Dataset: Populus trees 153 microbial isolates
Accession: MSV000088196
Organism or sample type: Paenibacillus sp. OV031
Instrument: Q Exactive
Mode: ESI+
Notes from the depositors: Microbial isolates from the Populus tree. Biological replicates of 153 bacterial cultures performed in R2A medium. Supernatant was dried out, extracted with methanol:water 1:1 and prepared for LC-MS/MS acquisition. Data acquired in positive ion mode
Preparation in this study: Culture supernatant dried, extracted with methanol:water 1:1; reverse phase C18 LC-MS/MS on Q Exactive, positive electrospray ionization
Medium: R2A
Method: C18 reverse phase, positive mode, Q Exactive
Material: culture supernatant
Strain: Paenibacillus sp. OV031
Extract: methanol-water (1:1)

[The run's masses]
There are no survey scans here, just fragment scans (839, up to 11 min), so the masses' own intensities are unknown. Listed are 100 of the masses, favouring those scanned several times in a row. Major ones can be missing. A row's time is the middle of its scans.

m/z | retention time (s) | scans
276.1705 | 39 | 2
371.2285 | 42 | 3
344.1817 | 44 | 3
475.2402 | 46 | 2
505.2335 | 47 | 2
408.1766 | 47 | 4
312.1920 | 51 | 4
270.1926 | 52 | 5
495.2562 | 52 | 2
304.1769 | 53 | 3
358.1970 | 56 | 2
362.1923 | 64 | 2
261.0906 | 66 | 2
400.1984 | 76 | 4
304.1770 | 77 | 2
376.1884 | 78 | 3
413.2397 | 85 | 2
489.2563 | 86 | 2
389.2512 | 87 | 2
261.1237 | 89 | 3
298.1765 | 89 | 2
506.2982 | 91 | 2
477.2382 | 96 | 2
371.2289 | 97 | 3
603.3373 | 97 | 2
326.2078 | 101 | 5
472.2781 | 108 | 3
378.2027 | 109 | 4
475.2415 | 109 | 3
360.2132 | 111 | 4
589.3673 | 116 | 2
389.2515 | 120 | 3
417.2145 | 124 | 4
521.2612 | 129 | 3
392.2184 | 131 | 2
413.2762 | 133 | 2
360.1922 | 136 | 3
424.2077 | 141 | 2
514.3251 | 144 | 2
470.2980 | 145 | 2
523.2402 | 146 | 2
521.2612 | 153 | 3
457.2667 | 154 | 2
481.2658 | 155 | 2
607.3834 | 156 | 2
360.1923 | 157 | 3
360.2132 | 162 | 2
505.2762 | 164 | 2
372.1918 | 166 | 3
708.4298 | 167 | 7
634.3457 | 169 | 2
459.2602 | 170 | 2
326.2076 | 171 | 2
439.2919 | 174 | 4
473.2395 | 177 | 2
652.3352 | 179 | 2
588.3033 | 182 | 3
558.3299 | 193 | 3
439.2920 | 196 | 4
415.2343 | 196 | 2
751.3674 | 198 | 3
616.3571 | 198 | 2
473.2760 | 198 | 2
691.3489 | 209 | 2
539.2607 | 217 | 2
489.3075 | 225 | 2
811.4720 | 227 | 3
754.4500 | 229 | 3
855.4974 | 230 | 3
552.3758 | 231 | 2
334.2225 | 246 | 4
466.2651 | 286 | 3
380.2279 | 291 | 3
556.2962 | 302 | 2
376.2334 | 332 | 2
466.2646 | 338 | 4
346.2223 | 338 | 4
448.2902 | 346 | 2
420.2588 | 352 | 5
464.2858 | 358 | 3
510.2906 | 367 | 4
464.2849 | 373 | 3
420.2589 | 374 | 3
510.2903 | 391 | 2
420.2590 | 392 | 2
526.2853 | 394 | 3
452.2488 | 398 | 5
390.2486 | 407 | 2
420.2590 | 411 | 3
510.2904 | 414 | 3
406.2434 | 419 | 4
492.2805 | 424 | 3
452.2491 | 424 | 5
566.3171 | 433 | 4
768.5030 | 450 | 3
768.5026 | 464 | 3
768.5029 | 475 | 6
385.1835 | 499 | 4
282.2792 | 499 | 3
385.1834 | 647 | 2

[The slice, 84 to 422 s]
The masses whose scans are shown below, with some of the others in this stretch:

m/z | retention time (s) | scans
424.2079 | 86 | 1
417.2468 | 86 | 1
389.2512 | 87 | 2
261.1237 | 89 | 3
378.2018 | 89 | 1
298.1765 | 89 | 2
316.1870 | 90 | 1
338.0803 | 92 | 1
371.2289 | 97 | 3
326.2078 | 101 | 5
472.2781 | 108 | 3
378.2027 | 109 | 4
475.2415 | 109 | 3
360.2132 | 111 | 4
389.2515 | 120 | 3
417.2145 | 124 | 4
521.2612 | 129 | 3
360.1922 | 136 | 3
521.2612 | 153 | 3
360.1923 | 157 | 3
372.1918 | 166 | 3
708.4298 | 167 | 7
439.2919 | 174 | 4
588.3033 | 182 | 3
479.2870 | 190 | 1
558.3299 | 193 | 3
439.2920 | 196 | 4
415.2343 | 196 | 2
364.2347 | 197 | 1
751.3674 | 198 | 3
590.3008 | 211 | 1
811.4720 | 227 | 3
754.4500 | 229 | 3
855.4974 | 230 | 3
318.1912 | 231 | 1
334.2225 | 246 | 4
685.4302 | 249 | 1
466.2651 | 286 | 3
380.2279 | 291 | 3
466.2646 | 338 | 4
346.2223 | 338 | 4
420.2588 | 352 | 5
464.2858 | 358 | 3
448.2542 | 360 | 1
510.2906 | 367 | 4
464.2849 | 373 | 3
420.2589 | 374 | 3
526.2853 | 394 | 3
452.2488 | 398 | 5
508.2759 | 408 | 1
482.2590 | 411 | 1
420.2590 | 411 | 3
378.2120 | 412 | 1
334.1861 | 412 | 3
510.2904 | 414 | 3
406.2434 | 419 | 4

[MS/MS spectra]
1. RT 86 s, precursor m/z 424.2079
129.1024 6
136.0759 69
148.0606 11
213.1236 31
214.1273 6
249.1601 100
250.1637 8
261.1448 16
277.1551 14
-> Ion C20H30N3O7+, likely [M+H]+ of C20H29N3O7; structure open. (p = 0.99). Likely class: Polypeptides.
Ranked candidates for C20H29N3O7 [M+H]+:
Tyr-Leu-Glu, CC(C)CC(NC(=O)C(N)Cc1ccc(O)cc1)C(=O)NC(CCC(=O)O)C(=O)O 10%
Leu-Tyr-Glu, CC(C)CC(N)C(=O)NC(Cc1ccc(O)cc1)C(=O)NC(CCC(=O)O)C(=O)O 4%
something else 86%
Annotated peaks:
136.0759 = C8H10NO+
148.0606 = C5H10NO4+
213.1236 = C10H17N2O3+
249.1601 = C14H21N2O2+
261.1448 = C11H21N2O5+
277.1551 = C15H21N2O3+

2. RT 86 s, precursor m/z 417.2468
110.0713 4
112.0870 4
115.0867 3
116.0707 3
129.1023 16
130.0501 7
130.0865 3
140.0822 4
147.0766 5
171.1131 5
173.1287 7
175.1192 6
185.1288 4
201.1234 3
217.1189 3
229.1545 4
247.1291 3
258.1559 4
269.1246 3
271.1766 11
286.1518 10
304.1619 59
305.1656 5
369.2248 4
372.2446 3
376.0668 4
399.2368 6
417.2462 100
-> Ion formula probably C17H33N6O6+. (p = 0.76).
Annotated peaks:
110.0713 = C5H8N3+
112.0870 = C5H10N3+
115.0867 = C5H11N2O+
116.0707 = C5H10NO2+
130.0501 = C5H8NO3+
130.0865 = C6H12NO2+
140.0822 = C6H10N3O+
147.0766 = C5H11N2O3+
171.1131 = C8H15N2O2+
173.1287 = C8H17N2O2+
175.1192 = C6H15N4O2+
185.1288 = C9H17N2O2+
201.1234 = C9H17N2O3+
229.1545 = C11H21N2O3+
247.1291 = C10H19N2O5+
258.1559 = C10H20N5O3+
269.1246 = C11H17N4O4+
271.1766 = C12H23N4O3+
286.1518 = C11H20N5O4+
304.1619 = C11H22N5O5+
369.2248 = C16H29N6O4+ (CH4O2 lost)
399.2368 = C17H31N6O5+ (H2O lost)
417.2462 = precursor

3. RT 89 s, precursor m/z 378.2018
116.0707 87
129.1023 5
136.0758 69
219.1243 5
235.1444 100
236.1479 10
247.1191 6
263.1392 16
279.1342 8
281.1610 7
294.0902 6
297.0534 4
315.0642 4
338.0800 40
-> Tentatively Tyr-Val-Pro, CC(C)C(NC(=O)C(N)Cc1ccc(O)cc1)C(=O)N1CCCC1C(=O)O or a related isomer (C19H27N3O5, [M+H]+). (p = 0.68). Likely class: Carboxylic acids and derivatives.
Annotated peaks:
116.0707 = C5H10NO2+
136.0758 = C8H10NO+
235.1444 = C13H19N2O2+
263.1392 = C14H19N2O3+
279.1342 = C14H19N2O4+ (C5H9NO lost)

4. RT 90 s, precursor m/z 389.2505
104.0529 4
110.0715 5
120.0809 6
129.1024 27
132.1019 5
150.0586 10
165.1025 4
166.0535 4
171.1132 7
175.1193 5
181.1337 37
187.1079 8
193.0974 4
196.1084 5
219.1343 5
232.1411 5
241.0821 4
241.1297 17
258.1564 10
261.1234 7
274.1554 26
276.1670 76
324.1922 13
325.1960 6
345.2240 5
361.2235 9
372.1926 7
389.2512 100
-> Ion formula probably C16H33N6O5+. This scan alone may not settle the call. (p = 0.83).
Annotated peaks:
110.0715 = C5H8N3+
120.0809 = C8H10N+
132.1019 = C6H14NO2+
165.1025 = C9H13N2O+
171.1132 = C8H15N2O2+
175.1193 = C6H15N4O2+
181.1337 = C10H17N2O+
187.1079 = C8H15N2O3+
193.0974 = C10H13N2O2+
196.1084 = C9H14N3O2+
219.1343 = C9H19N2O4+
232.1411 = C8H18N5O3+
241.1297 = C10H17N4O3+
258.1564 = C10H20N5O3+
274.1554 = C15H20N3O2+
276.1670 = C10H22N5O4+
345.2240 = C14H29N6O4+ (C2H4O lost)
389.2512 = precursor

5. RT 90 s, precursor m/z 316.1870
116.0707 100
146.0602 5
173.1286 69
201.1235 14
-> Tentatively Leu-Ser-Pro, CC(C)CC(N)C(=O)NC(CO)C(=O)N1CCCC1C(=O)O or a related isomer (C14H25N3O5, [M+H]+). (p = 0.51). Likely class: Carboxylic acids and derivatives.
Annotated peaks:
116.0707 = C5H10NO2+
146.0602 = C9H8NO+
173.1286 = C8H17N2O2+
201.1235 = C9H17N2O3+

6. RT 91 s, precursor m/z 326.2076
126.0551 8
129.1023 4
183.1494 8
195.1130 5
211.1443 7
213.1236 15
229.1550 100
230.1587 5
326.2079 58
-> Ion C16H28N3O4+, likely [M+H]+ of C16H27N3O4; structure open. (p = 0.97). Likely class: Polypeptides.
Ranked candidates for C16H27N3O4 [M+H]+:
Pro-Ile-Pro, CCC(C)C(NC(=O)C1CCCN1)C(=O)N1CCCC1C(=O)O 20%
Pro-Pro-Ile, CCC(C)C(NC(=O)C1CCCN1C(=O)C1CCCN1)C(=O)O 11%
Pro-Leu-Pro, CC(C)CC(NC(=O)C1CCCN1)C(=O)N1CCCC1C(=O)O 8%
Pro-Pro-Leu, CC(C)CC(NC(=O)C1CCCN1C(=O)C1CCCN1)C(=O)O 5%
something else 56%
Annotated peaks:
126.0551 = C6H8NO2+
183.1494 = C10H19N2O+
195.1130 = C10H15N2O2+
211.1443 = C11H19N2O2+
213.1236 = C10H17N2O3+
229.1550 = C11H21N2O3+ (C5H7NO lost)
326.2079 = precursor

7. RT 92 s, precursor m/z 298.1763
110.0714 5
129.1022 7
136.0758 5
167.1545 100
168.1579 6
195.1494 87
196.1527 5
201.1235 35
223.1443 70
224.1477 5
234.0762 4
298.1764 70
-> Ion formula probably C14H24N3O4+. (p = 0.52).
Annotated peaks:
110.0714 = C5H8N3+
136.0758 = C8H10NO+
167.1545 = C10H19N2+
195.1494 = C11H19N2O+
201.1235 = C9H17N2O3+ (C5H7NO lost)
223.1443 = C12H19N2O2+ (C2H5NO2 lost)
298.1764 = precursor

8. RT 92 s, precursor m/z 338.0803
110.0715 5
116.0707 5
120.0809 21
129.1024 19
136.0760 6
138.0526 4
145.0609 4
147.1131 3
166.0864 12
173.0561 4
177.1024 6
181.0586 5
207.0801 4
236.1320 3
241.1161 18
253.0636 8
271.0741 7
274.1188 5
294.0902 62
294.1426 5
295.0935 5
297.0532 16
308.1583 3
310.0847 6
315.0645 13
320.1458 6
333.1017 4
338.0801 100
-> Tentative formulas, best first: C14H16N3O5S+ 0.38. Precursor loses CO to 310.0847, CO2 to 294.0902. Fragments with one fitting formula: 173.0561 C6H9N2O4+, 145.0609 C5H9N2O3+, 136.0760 C8H10NO+, 120.0809 C8H10N+, 116.0707 C5H10NO2+, 110.0715 C5H8N3+. Possible markers: 120.0809 (phenylalanine immonium).

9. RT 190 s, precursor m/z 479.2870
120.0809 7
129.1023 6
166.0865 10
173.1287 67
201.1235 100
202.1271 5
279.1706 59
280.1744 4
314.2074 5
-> Ion C24H39N4O6+, likely [M+H]+ of C24H38N4O6; structure open. (p = 0.96). Likely class: Polypeptides.
Annotated peaks:
120.0809 = C8H10N+
166.0865 = C9H12NO2+
173.1287 = C8H17N2O2+
201.1235 = C9H17N2O3+
279.1706 = C15H23N2O3+
314.2074 = C15H28N3O4+

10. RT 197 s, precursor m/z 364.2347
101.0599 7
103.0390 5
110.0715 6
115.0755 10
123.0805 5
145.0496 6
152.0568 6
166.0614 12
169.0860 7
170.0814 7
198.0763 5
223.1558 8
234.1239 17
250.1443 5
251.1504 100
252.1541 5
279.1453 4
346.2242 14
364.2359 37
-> Ion formula probably C18H30N5O3+. (p = 0.53).
Annotated peaks:
101.0599 = C5H9O2+
103.0390 = C4H7O3+
110.0715 = C5H8N3+
115.0755 = C6H11O2+
123.0805 = C8H11O+
152.0568 = C5H6N5O+
166.0614 = C7H8N3O2+
169.0860 = C9H13O3+
170.0814 = C8H12NO3+
223.1558 = C11H19N4O+
234.1239 = C12H16N3O2+
250.1443 = C14H20NO3+
251.1504 = C12H19N4O2+
279.1453 = C13H19N4O3+ (C5H11N lost)
346.2242 = C18H28N5O2+ (H2O lost)
364.2359 = precursor

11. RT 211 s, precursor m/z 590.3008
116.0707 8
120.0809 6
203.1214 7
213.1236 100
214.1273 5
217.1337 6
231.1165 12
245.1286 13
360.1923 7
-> Ion C29H44N5O6S+, likely [M+H]+ of C29H43N5O6S; structure open. (p = 0.98). Likely class: Polypeptides.
Ranked candidates for C29H43N5O6S [M+H]+:
CSCCC(NC(=O)C(N)C(C)C)C(=O)NC(Cc1ccccc1)C(=O)N1CCCC1C(=O)N1CCCC1C(=O)O (in silico) 20%
something else 80%
Annotated peaks:
116.0707 = C5H10NO2+
120.0809 = C8H10N+
203.1214 = C9H19N2OS+
213.1236 = C10H17N2O3+
217.1337 = C13H17N2O+
245.1286 = C14H17N2O2+

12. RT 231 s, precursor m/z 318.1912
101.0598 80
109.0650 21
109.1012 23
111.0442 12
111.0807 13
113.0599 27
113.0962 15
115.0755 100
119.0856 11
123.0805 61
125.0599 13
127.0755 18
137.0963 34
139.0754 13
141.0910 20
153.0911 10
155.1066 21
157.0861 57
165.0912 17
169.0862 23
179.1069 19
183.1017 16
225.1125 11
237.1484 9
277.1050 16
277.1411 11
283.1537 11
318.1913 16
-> The ion is C15H28NO6+. (p = 0.91).
Annotated peaks:
101.0598 = C5H9O2+
109.0650 = C7H9O+
109.1012 = C8H13+
111.0442 = C6H7O2+
111.0807 = C7H11O+
113.0599 = C6H9O2+
113.0962 = C7H13O+
115.0755 = C6H11O2+
119.0856 = C9H11+
123.0805 = C8H11O+
125.0599 = C7H9O2+
127.0755 = C7H11O2+
137.0963 = C9H13O+
139.0754 = C8H11O2+
141.0910 = C8H13O2+
153.0911 = C9H13O2+
155.1066 = C9H15O2+
157.0861 = C8H13O3+
165.0912 = C10H13O2+
169.0862 = C9H13O3+
183.1017 = C10H15O3+
225.1125 = C12H17O4+
237.1484 = C14H21O3+
283.1537 = C15H23O5+ (H2O + NH3 lost)
318.1913 = precursor

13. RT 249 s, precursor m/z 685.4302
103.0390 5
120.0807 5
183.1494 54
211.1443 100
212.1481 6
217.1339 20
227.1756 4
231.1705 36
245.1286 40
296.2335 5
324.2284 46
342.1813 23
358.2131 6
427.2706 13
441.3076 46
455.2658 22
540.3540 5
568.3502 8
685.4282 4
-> Ion C36H57N6O7+, likely [M+H]+ of C36H56N6O7; structure open. (p = 0.95). Likely class: Polypeptides.
Annotated peaks:
103.0390 = C4H7O3+
120.0807 = C8H10N+
183.1494 = C10H19N2O+
211.1443 = C11H19N2O2+
217.1339 = C13H17N2O+
227.1756 = C12H23N2O2+
231.1705 = C11H23N2O3+
245.1286 = C14H17N2O2+
296.2335 = C16H30N3O2+
324.2284 = C17H30N3O3+
342.1813 = C19H24N3O3+
358.2131 = C20H28N3O3+
441.3076 = C22H41N4O5+
455.2658 = C25H35N4O4+
540.3540 = C30H46N5O4+
568.3502 = C31H46N5O5+
685.4282 = precursor

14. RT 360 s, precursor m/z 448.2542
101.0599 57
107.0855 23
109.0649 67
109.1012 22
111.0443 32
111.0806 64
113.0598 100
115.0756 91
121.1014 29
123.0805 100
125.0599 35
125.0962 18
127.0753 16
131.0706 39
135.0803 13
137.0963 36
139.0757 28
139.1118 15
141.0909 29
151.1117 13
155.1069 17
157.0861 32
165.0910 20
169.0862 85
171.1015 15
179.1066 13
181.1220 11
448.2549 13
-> Ion C21H38NO9+, likely [M+NH4]+ of C21H34O9; structure open. (p = 0.90).
Annotated peaks:
101.0599 = C5H9O2+
107.0855 = C8H11+
109.0649 = C7H9O+
109.1012 = C8H13+
111.0443 = C6H7O2+
111.0806 = C7H11O+
113.0598 = C6H9O2+
115.0756 = C6H11O2+
121.1014 = C9H13+
123.0805 = C8H11O+
125.0599 = C7H9O2+
125.0962 = C8H13O+
127.0753 = C7H11O2+
131.0706 = C6H11O3+
135.0803 = C9H11O+
137.0963 = C9H13O+
139.0757 = C8H11O2+
139.1118 = C9H15O+
141.0909 = C8H13O2+
151.1117 = C10H15O+
155.1069 = C9H15O2+
157.0861 = C8H13O3+
165.0910 = C10H13O2+
169.0862 = C9H13O3+
171.1015 = C9H15O3+
179.1066 = C11H15O2+
181.1220 = C11H17O2+
448.2549 = precursor

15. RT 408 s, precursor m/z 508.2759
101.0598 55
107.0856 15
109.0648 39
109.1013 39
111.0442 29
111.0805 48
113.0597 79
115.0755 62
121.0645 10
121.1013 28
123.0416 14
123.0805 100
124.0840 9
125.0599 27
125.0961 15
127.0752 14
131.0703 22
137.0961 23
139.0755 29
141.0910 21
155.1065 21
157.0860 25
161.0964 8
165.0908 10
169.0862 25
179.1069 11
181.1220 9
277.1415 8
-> Ion C23H42NO11+, likely [M+NH4]+ of C23H38O11; structure open. (p = 0.84).
Annotated peaks:
101.0598 = C5H9O2+
107.0856 = C8H11+
109.0648 = C7H9O+
109.1013 = C8H13+
111.0442 = C6H7O2+
111.0805 = C7H11O+
113.0597 = C6H9O2+
115.0755 = C6H11O2+
121.0645 = C8H9O+
121.1013 = C9H13+
123.0805 = C8H11O+
125.0599 = C7H9O2+
125.0961 = C8H13O+
127.0752 = C7H11O2+
131.0703 = C6H11O3+
137.0961 = C9H13O+
139.0755 = C8H11O2+
141.0910 = C8H13O2+
155.1065 = C9H15O2+
157.0860 = C8H13O3+
161.0964 = C11H13O+
165.0908 = C10H13O2+
169.0862 = C9H13O3+
179.1069 = C11H15O2+
181.1220 = C11H17O2+

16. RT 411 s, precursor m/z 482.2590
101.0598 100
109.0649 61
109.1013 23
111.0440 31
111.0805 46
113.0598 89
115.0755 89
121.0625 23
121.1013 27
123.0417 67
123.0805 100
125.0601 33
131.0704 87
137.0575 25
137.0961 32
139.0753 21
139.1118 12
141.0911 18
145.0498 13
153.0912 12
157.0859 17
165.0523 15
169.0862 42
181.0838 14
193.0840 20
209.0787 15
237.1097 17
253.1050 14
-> Ion formula probably C21H40NO11+. This spectrum alone may not be enough to confirm it. (p = 0.56).
Annotated peaks:
101.0598 = C5H9O2+
109.0649 = C7H9O+
109.1013 = C8H13+
111.0440 = C6H7O2+
111.0805 = C7H11O+
113.0598 = C6H9O2+
115.0755 = C6H11O2+
121.1013 = C9H13+
123.0805 = C8H11O+
125.0601 = C7H9O2+
131.0704 = C6H11O3+
137.0961 = C9H13O+
139.0753 = C8H11O2+
139.1118 = C9H15O+
141.0911 = C8H13O2+
145.0498 = C6H9O4+
153.0912 = C9H13O2+
157.0859 = C8H13O3+
169.0862 = C9H13O3+

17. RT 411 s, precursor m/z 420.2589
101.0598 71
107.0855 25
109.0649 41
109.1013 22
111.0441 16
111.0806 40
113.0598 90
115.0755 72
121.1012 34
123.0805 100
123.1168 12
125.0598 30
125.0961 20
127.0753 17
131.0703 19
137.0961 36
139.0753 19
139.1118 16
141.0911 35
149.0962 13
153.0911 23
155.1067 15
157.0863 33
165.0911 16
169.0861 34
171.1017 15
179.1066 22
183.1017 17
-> Ion C20H38NO8+, likely [M+NH4]+ of C20H34O8; structure open. (p = 0.89).
Annotated peaks:
101.0598 = C5H9O2+
107.0855 = C8H11+
109.0649 = C7H9O+
109.1013 = C8H13+
111.0441 = C6H7O2+
111.0806 = C7H11O+
113.0598 = C6H9O2+
115.0755 = C6H11O2+
121.1012 = C9H13+
123.0805 = C8H11O+
123.1168 = C9H15+
125.0598 = C7H9O2+
125.0961 = C8H13O+
127.0753 = C7H11O2+
131.0703 = C6H11O3+
137.0961 = C9H13O+
139.0753 = C8H11O2+
139.1118 = C9H15O+
141.0911 = C8H13O2+
149.0962 = C10H13O+
153.0911 = C9H13O2+
155.1067 = C9H15O2+
157.0863 = C8H13O3+
165.0911 = C10H13O2+
169.0861 = C9H13O3+
171.1017 = C9H15O3+
179.1066 = C11H15O2+
183.1017 = C10H15O3+

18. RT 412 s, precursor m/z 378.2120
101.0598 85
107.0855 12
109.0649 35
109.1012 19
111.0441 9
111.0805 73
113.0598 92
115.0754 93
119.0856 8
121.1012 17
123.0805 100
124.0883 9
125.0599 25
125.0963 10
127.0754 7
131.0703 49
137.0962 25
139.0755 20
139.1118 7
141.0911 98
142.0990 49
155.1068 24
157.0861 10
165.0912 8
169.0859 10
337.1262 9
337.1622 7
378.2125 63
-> Ion formula probably C17H32NO8+. (p = 0.58).
Annotated peaks:
101.0598 = C5H9O2+
107.0855 = C8H11+
109.0649 = C7H9O+
109.1012 = C8H13+
111.0441 = C6H7O2+
111.0805 = C7H11O+
113.0598 = C6H9O2+
115.0754 = C6H11O2+
119.0856 = C9H11+
121.1012 = C9H13+
123.0805 = C8H11O+
125.0599 = C7H9O2+
125.0963 = C8H13O+
127.0754 = C7H11O2+
131.0703 = C6H11O3+
137.0962 = C9H13O+
139.0755 = C8H11O2+
139.1118 = C9H15O+
141.0911 = C8H13O2+
155.1068 = C9H15O2+
157.0861 = C8H13O3+
165.0912 = C10H13O2+
169.0859 = C9H13O3+
378.2125 = precursor

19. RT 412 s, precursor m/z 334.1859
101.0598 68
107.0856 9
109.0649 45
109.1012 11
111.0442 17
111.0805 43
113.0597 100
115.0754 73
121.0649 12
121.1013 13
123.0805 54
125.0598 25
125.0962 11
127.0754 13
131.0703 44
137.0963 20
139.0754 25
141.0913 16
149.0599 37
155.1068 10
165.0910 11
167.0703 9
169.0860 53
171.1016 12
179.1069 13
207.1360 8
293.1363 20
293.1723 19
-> Ion C15H28NO7+, likely [M+NH4]+ of C15H24O7; structure open. (p = 0.88).
Annotated peaks:
101.0598 = C5H9O2+
107.0856 = C8H11+
109.0649 = C7H9O+
109.1012 = C8H13+
111.0442 = C6H7O2+
111.0805 = C7H11O+
113.0597 = C6H9O2+
115.0754 = C6H11O2+
121.0649 = C8H9O+
121.1013 = C9H13+
123.0805 = C8H11O+
125.0598 = C7H9O2+
125.0962 = C8H13O+
127.0754 = C7H11O2+
131.0703 = C6H11O3+
137.0963 = C9H13O+
139.0754 = C8H11O2+
141.0913 = C8H13O2+
149.0599 = C9H9O2+
155.1068 = C9H15O2+
165.0910 = C10H13O2+
167.0703 = C9H11O3+
169.0860 = C9H13O3+
171.1016 = C9H15O3+
179.1069 = C11H15O2+

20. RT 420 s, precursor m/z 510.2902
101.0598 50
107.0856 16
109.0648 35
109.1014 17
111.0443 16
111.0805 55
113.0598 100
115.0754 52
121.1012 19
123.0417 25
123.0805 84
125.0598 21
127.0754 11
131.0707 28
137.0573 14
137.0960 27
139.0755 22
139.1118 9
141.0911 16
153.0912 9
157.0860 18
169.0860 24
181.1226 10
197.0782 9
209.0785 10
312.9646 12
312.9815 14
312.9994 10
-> Ion formula probably C23H44NO11+. Another ion of the same compound would help confirm this. (p = 0.65).
Annotated peaks:
101.0598 = C5H9O2+
107.0856 = C8H11+
109.0648 = C7H9O+
109.1014 = C8H13+
111.0443 = C6H7O2+
111.0805 = C7H11O+
113.0598 = C6H9O2+
115.0754 = C6H11O2+
121.1012 = C9H13+
123.0805 = C8H11O+
125.0598 = C7H9O2+
127.0754 = C7H11O2+
131.0707 = C6H11O3+
137.0960 = C9H13O+
139.0755 = C8H11O2+
139.1118 = C9H15O+
141.0911 = C8H13O2+
153.0912 = C9H13O2+
157.0860 = C8H13O3+
169.0860 = C9H13O3+
181.1226 = C11H17O2+

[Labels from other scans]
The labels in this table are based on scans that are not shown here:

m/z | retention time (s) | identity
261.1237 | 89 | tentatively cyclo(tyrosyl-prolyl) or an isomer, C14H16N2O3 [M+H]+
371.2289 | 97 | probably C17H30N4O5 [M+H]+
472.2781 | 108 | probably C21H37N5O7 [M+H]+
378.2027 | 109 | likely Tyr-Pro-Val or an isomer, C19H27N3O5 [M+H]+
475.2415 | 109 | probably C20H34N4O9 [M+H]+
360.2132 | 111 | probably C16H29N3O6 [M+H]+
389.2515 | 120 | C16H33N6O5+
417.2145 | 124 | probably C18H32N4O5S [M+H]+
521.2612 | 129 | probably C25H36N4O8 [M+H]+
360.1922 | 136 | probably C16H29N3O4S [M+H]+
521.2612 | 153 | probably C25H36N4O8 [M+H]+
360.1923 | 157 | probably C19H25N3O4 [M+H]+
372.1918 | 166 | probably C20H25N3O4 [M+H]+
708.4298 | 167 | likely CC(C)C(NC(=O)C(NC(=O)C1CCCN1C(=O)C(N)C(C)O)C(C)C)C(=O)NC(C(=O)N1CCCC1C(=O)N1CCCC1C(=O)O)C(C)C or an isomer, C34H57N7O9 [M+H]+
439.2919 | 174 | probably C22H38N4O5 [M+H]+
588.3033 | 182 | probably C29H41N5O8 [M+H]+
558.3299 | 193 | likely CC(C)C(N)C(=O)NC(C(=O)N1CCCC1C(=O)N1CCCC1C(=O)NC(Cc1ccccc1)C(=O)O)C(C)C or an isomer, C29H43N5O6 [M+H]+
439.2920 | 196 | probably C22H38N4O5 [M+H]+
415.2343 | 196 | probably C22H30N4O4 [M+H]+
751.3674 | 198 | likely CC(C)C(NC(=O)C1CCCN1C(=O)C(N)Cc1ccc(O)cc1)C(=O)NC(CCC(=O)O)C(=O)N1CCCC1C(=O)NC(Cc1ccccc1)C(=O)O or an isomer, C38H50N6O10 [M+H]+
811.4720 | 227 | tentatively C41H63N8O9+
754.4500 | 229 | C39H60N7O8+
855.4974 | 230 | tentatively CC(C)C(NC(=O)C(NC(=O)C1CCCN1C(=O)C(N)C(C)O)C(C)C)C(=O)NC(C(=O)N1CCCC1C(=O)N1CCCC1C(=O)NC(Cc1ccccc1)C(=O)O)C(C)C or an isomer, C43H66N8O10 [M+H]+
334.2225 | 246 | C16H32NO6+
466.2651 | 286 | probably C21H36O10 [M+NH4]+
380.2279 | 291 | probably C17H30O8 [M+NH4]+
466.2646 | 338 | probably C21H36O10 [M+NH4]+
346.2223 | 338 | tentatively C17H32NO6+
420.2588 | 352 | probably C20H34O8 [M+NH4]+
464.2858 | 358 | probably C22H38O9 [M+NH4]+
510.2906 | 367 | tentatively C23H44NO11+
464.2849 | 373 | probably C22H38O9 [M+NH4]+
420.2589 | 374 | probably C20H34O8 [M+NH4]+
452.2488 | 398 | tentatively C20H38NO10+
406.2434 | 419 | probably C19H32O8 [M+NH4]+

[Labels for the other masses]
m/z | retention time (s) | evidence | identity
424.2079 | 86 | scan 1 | probably C20H29N3O7 [M+H]+
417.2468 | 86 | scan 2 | tentatively C17H33N6O6+
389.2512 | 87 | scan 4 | tentatively C16H33N6O5+
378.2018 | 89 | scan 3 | tentatively Tyr-Val-Pro or an isomer, C19H27N3O5 [M+H]+
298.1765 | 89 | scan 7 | tentatively C14H24N3O4+
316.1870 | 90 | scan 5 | tentatively Leu-Ser-Pro or an isomer, C14H25N3O5 [M+H]+
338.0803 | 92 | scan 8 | unknown
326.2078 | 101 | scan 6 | probably C16H27N3O4 [M+H]+
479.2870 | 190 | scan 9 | probably C24H38N4O6 [M+H]+
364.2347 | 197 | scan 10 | tentatively C18H30N5O3+
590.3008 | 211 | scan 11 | probably C29H43N5O6S [M+H]+
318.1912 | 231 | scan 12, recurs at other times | C15H28NO6+ (perhaps background, or a peak's tail)
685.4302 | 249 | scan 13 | probably C36H56N6O7 [M+H]+
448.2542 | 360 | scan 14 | probably C21H34O9 [M+NH4]+
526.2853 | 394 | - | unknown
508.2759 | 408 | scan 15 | probably C23H38O11 [M+NH4]+
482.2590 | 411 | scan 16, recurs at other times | tentatively C21H40NO11+ (perhaps background, or a peak's tail)
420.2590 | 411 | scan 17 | probably C20H34O8 [M+NH4]+
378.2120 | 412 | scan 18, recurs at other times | tentatively C17H32NO8+ (perhaps background, or a peak's tail)
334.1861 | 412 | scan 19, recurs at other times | probably C15H24O7 [M+NH4]+ (perhaps background, or a peak's tail)
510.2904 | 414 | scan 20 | tentatively C23H44NO11+